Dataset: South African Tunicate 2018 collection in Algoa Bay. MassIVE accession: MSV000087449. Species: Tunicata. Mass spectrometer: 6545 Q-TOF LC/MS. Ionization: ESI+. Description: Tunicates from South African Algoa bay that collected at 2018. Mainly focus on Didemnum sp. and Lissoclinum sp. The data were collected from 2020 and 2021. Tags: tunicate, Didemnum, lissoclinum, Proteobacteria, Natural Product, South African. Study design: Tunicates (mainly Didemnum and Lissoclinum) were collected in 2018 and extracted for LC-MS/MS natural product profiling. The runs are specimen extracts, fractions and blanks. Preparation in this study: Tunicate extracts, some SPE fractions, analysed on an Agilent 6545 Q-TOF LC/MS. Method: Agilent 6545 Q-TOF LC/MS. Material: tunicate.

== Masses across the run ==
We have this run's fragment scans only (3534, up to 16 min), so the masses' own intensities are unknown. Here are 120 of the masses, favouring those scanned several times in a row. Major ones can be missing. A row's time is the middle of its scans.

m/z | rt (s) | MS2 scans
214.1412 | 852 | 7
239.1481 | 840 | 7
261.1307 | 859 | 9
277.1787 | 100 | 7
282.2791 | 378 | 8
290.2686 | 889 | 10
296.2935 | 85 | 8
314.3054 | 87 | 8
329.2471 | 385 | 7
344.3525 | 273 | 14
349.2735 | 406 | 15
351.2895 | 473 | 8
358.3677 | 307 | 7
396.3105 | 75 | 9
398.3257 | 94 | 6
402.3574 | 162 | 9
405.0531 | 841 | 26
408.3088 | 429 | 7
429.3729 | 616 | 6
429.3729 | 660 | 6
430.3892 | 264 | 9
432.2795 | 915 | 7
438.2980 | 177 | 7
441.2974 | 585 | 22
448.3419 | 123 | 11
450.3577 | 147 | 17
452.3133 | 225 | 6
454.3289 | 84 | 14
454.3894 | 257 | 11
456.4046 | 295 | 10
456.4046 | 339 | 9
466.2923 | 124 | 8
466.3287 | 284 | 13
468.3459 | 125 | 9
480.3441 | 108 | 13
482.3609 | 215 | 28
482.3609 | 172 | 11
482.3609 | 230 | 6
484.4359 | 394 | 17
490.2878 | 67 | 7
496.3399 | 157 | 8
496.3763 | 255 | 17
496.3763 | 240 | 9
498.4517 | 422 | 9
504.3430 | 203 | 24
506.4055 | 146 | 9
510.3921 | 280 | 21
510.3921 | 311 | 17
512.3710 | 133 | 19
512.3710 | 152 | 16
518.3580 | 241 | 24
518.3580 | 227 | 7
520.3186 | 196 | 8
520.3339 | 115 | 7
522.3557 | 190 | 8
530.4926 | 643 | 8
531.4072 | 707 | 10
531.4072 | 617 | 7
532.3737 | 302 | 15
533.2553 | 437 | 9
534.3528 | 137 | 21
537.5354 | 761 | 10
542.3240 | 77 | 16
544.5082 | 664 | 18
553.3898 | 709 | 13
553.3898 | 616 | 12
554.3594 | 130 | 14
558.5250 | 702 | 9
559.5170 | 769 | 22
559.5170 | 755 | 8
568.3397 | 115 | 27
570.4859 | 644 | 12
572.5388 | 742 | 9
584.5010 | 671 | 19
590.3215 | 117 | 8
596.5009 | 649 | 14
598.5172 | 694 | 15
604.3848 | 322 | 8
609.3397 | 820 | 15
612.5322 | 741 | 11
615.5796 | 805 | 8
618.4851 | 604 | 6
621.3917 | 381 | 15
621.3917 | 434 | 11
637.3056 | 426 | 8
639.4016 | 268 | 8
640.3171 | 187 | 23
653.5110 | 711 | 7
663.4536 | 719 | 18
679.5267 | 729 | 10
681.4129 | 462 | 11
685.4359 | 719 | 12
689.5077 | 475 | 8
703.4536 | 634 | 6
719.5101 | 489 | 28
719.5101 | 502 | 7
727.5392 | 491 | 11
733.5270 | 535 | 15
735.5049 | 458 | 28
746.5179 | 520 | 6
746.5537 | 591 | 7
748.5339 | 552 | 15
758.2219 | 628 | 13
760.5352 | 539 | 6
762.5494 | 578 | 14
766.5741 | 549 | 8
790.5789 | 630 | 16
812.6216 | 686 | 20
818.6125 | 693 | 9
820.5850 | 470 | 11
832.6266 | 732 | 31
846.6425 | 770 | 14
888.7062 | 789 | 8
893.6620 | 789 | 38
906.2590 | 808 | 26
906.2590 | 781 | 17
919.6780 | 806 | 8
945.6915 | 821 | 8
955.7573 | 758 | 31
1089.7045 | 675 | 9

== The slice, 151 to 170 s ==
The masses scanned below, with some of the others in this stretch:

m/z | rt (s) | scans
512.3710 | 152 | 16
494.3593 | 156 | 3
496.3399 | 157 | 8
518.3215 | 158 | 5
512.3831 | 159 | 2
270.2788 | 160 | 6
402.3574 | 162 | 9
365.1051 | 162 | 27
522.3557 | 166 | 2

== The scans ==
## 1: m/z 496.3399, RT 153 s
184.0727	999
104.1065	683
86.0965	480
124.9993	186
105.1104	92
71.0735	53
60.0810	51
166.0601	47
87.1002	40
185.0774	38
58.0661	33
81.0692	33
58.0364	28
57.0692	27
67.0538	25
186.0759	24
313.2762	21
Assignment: Fragments are those of a lysophosphatidylcholine. Mass fits LPC 16:0, C24H50NO7P, as [M+H]+.
Peak formulas, by exact mass: 60.0810: C3H10N+; 86.0965: C5H12N+; 104.1065: C5H14NO+; 124.9993: C2H6O4P+; 184.0727: C5H15NO4P+

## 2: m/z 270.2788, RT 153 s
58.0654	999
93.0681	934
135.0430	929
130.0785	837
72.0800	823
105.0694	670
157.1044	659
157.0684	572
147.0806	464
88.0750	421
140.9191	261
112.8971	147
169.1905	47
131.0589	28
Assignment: Tentative composition C17H36NO+. Possibly formed in the source.

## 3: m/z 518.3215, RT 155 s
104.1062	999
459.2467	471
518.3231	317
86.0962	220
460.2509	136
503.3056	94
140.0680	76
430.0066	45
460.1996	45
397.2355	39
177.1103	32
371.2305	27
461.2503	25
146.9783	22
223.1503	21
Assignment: Comes out with scan 1, and the two masses fit one molecule, C24H50NO7P, as [M+H]+ there and [M+Na]+ here. [M+Na]+ of C24H50NO7P. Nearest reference: LPC 16:0; the fit is partial. Compound class: lysophosphatidylcholine.
Peak formulas, by exact mass: 86.0962: C5H12N+; 104.1062: C5H14NO+; 459.2467: C21H41NaO7P+ (loss of C3H9N); 518.3231: C24H50NNaO7P+ precursor

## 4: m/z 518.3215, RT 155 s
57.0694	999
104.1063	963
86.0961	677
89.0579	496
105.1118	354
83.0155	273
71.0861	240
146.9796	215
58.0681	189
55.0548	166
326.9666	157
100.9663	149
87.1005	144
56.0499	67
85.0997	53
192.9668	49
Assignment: Elutes with scan 1, and the two masses fit one molecule, C24H50NO7P, as [M+H]+ there and [M+Na]+ here. Lipid LPC 16:0 (C24H50NO7P, [M+Na]+); chains and positions are not fixed.
Peak formulas, by exact mass: 55.0548: C4H7+; 56.0499: C3H6N+; 57.0694: C4H9+; 71.0861: C5H11+; 86.0961: C5H12N+; 104.1063: C5H14NO+

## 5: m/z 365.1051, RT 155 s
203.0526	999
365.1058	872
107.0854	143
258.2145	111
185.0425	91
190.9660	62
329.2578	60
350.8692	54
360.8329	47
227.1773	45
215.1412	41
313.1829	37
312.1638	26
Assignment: Ion C12H22NaO11+, likely [M+Na]+ of C12H22O11; structure open. Class: Organooxygen compounds.
Peak formulas, by exact mass: 107.0854: C8H11+; 185.0425: C6H10NaO5+; 203.0526: C6H12NaO6+; 365.1058: C12H22NaO11+ precursor

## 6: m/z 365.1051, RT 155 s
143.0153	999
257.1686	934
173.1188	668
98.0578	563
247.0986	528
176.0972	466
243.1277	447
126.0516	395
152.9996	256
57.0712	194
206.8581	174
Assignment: Tentative composition C12H22NaO11+. A better scan would help confirm this. Some main peaks are unassigned, so the spectrum may be mixed.

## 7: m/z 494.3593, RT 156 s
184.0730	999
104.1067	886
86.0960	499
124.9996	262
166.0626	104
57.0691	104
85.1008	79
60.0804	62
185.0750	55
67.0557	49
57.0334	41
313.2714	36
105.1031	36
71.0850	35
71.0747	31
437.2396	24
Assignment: Probably LPC O-17:1, C25H52NO6P, as [M+H]+.
Peak formulas, by exact mass: 57.0334: C3H5O+; 57.0691: C4H9+; 60.0804: C3H10N+; 85.1008: C6H13+; 86.0960: C5H12N+; 104.1067: C5H14NO+; 124.9996: C2H6O4P+; 166.0626: C5H13NO3P+; 184.0730: C5H15NO4P+

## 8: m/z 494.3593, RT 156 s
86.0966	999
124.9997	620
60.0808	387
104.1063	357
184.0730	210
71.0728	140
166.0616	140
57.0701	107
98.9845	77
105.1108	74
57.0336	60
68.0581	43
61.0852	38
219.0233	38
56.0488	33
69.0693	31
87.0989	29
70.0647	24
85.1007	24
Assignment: Lipid LPC O-17:1 (C25H52NO6P, [M+H]+); chains and positions are not fixed.
Peak formulas, by exact mass: 57.0336: C3H5O+; 57.0701: C4H9+; 60.0808: C3H10N+; 86.0966: C5H12N+; 98.9845: H4O4P+; 104.1063: C5H14NO+; 124.9997: C2H6O4P+; 166.0616: C5H13NO3P+; 184.0730: C5H15NO4P+

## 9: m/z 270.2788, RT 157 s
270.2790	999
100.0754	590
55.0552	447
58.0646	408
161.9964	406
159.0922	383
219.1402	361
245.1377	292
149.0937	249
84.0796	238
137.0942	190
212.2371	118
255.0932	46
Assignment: Tentative composition C17H36NO+. A better scan would help confirm this.

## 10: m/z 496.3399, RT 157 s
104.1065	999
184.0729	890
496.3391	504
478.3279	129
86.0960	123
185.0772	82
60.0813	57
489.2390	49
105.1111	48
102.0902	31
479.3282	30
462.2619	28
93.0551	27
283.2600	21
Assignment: Fragments are those of a lysophosphatidylcholine. Mass fits LPC 16:0, C24H50NO7P, as [M+H]+.
Peak formulas, by exact mass: 60.0813: C3H10N+; 86.0960: C5H12N+; 104.1065: C5H14NO+; 184.0729: C5H15NO4P+; 478.3279: C24H49NO6P+ (loss of H2O); 496.3391: C24H51NO7P+ precursor

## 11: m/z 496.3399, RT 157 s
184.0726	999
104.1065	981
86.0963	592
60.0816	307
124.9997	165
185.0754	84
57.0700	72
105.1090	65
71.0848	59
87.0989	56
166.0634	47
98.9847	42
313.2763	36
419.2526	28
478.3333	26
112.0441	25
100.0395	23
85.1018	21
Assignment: Level 3: LPC 16:0 | C24H50NO7P | [M+H]+.
Peak formulas, by exact mass: 57.0700: C4H9+; 71.0848: C5H11+; 86.0963: C5H12N+; 98.9847: H4O4P+; 104.1065: C5H14NO+; 124.9997: C2H6O4P+; 184.0726: C5H15NO4P+

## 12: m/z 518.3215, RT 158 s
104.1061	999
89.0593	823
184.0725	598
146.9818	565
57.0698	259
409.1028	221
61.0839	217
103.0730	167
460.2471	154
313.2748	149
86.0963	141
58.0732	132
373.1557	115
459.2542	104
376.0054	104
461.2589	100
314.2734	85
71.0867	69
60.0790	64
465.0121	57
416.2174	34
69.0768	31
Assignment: Elutes with scan 1, and the two masses fit one molecule, C24H50NO7P, as [M+H]+ there and [M+Na]+ here. Lipid LPC 16:0 (C24H50NO7P, [M+Na]+); chains and positions are not fixed.
Peak formulas, by exact mass: 57.0698: C4H9+; 86.0963: C5H12N+; 104.1061: C5H14NO+; 146.9818: C2H5NaO4P+

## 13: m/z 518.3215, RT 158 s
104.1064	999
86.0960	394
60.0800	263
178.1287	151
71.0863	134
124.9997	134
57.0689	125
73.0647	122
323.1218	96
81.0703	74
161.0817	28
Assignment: Elutes with scan 1, and together they fit one molecule, C24H50NO7P, as [M+H]+ there and [M+Na]+ here. A weak lead: LPC 16:0, C24H50NO7P, [M+Na]+.
Peak formulas, by exact mass: 57.0689: C4H9+; 60.0800: C3H10N+; 71.0863: C5H11+; 73.0647: C4H9O+; 81.0703: C6H9+; 86.0960: C5H12N+; 104.1064: C5H14NO+; 323.1218: C11H25NaO7P+

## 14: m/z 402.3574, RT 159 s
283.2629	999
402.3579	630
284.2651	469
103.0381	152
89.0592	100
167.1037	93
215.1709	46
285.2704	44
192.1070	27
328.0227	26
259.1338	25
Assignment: Tentative composition C23H48NO4+. A better scan would help confirm this.
Peak formulas, by exact mass: 103.0381: C4H7O3+; 283.2629: C18H35O2+; 402.3579: C23H48NO4+ precursor

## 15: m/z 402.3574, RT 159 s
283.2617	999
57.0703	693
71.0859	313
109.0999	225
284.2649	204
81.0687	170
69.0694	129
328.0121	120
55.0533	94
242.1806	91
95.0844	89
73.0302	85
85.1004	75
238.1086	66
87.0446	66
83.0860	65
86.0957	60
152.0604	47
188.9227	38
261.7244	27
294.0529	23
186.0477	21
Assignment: The ion is C23H48NO4+.
Chance of each structure for C23H48NO4 [M]+: 2-hexadecanoyloxyethyl-bis(2-hydroxyethyl)-methylazanium, CCCCCCCCCCCCCCCC(=O)OCC[N+](C)(CCO)CCO 37%; none of these 63%
Peak formulas, by exact mass: 55.0533: C4H7+; 57.0703: C4H9+; 69.0694: C5H9+; 71.0859: C5H11+; 81.0687: C6H9+; 83.0860: C6H11+; 85.1004: C6H13+; 86.0957: C5H12N+; 87.0446: C4H7O2+; 95.0844: C7H11+; 109.0999: C8H13+; 283.2617: C18H35O2+

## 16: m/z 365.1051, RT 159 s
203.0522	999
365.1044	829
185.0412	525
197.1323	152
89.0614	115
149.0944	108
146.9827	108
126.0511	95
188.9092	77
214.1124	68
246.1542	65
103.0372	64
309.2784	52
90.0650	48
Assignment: Ion C12H22NaO11+, likely [M+Na]+ of C12H22O11; structure open.
Peak formulas, by exact mass: 185.0412: C6H10NaO5+; 203.0522: C6H12NaO6+; 365.1044: C12H22NaO11+ precursor

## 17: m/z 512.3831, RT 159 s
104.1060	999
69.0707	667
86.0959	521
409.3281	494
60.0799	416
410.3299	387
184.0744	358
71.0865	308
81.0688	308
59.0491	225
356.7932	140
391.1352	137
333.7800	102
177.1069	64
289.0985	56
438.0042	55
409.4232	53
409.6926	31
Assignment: Low-mass fragments fit 104.1060 C5H14NO+, 86.0959 C5H12N+, 81.0688 C6H9+, 60.0799 C3H10N+, 59.0491 C3H7O+. Commonly read as 104.1060 (choline), though other structures fit. No formula scored well. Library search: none.

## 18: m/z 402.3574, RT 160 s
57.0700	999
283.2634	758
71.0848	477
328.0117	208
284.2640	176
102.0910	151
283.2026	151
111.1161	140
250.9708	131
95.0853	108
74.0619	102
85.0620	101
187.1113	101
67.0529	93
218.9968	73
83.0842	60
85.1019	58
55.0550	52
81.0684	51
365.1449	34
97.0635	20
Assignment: The ion is C23H48NO4+.
Peak formulas, by exact mass: 55.0550: C4H7+; 57.0700: C4H9+; 71.0848: C5H11+; 85.1019: C6H13+; 95.0853: C7H11+; 102.0910: C5H12NO+; 111.1161: C8H15+; 283.2634: C18H35O2+

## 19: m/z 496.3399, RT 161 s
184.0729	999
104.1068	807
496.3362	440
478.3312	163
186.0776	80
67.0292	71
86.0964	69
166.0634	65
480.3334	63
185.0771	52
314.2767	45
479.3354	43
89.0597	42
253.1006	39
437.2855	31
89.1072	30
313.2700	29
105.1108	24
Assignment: lysophosphatidylcholine; LPC 16:0; C24H50NO7P; [M+H]+. The spectrum gives chain length, not branching or attachment site.
Peak formulas, by exact mass: 86.0964: C5H12N+; 104.1068: C5H14NO+; 184.0729: C5H15NO4P+; 496.3362: C24H51NO7P+ precursor

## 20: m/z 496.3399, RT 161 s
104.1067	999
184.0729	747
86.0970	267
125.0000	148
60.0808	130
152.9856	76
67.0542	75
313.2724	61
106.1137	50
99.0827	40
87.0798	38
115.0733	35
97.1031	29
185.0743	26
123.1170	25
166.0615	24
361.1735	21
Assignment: lysophosphatidylcholine; LPC 16:0; C24H50NO7P; [M+H]+. The spectrum gives chain length, not branching or attachment site.
Peak formulas, by exact mass: 60.0808: C3H10N+; 67.0542: C5H7+; 86.0970: C5H12N+; 104.1067: C5H14NO+; 125.0000: C2H6O4P+; 184.0729: C5H15NO4P+; 313.2724: C19H37O3+

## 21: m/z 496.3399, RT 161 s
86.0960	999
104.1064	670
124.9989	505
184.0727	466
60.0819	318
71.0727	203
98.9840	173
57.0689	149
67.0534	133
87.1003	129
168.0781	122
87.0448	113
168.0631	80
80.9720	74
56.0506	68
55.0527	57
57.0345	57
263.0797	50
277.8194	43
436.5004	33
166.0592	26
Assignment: Level 3: LPC 16:0 | C24H50NO7P | [M+H]+. The spectrum gives chain length, not branching or attachment site.
Peak formulas, by exact mass: 57.0689: C4H9+; 67.0534: C5H7+; 86.0960: C5H12N+; 98.9840: H4O4P+; 104.1064: C5H14NO+; 124.9989: C2H6O4P+; 168.0781: C5H15NO3P+; 184.0727: C5H15NO4P+

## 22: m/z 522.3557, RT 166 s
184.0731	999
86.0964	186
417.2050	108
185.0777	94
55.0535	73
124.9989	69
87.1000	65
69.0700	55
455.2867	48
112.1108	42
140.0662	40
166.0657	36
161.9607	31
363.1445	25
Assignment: The ion is C26H53NO7P+. Class: Glycerophospholipids.
Peak formulas, by exact mass: 55.0535: C4H7+; 69.0700: C5H9+; 86.0964: C5H12N+; 112.1108: C7H14N+; 124.9989: C2H6O4P+; 184.0731: C5H15NO4P+

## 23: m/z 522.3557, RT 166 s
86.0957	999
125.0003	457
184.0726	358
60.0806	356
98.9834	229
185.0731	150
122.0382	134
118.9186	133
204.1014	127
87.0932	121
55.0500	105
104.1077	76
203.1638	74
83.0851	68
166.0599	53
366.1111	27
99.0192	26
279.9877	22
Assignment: LPC 18:1, C26H52NO7P, [M+H]+; lysophosphatidylcholine by its class-specific fragments. Double-bond position and branching are not determined.
Peak formulas, by exact mass: 60.0806: C3H10N+; 83.0851: C6H11+; 86.0957: C5H12N+; 98.9834: H4O4P+; 104.1077: C5H14NO+; 125.0003: C2H6O4P+; 184.0726: C5H15NO4P+; 203.1638: C11H23O3+; 204.1014: C12H14NO2+

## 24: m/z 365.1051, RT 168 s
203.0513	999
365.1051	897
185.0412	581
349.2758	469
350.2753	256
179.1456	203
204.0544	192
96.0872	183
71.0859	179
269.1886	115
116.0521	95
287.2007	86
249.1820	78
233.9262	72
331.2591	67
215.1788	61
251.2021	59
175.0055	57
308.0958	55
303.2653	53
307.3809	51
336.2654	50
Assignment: The ion is C12H22NaO11+.
Peak formulas, by exact mass: 71.0859: C5H11+; 185.0412: C6H10NaO5+; 203.0513: C6H12NaO6+; 365.1051: C12H22NaO11+ precursor

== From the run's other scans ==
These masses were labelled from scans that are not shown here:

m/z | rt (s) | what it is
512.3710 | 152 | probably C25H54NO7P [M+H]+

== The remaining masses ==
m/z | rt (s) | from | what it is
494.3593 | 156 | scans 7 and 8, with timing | likely LPC O-17:1, C25H52NO6P [M+H]+, though it may just be [M+H-H2O]+ of the molecule that gives 512.3710 (C25H54NO7P)
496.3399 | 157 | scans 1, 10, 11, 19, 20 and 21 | LPC 16:0, C24H50NO7P [M+H]+
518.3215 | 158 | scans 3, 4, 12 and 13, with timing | probably [M+Na]+ of the molecule that gives 496.3399 (LPC 16:0)
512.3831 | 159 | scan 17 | no label
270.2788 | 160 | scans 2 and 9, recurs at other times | tentatively C17H36NO+ (perhaps background, or a peak's tail)
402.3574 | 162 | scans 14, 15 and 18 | tentatively C23H48NO4+
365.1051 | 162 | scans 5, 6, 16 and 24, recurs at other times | probably C12H22O11 [M+Na]+ (perhaps background, or a peak's tail)
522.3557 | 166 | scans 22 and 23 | LPC 18:1, C26H52NO7P [M+H]+

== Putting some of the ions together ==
- At 157 s, 2 masses probably come from one molecule, LPC 16:0 (C24H50NO7P): 496.3399 [M+H]+ and 518.3215 [M+Na]+.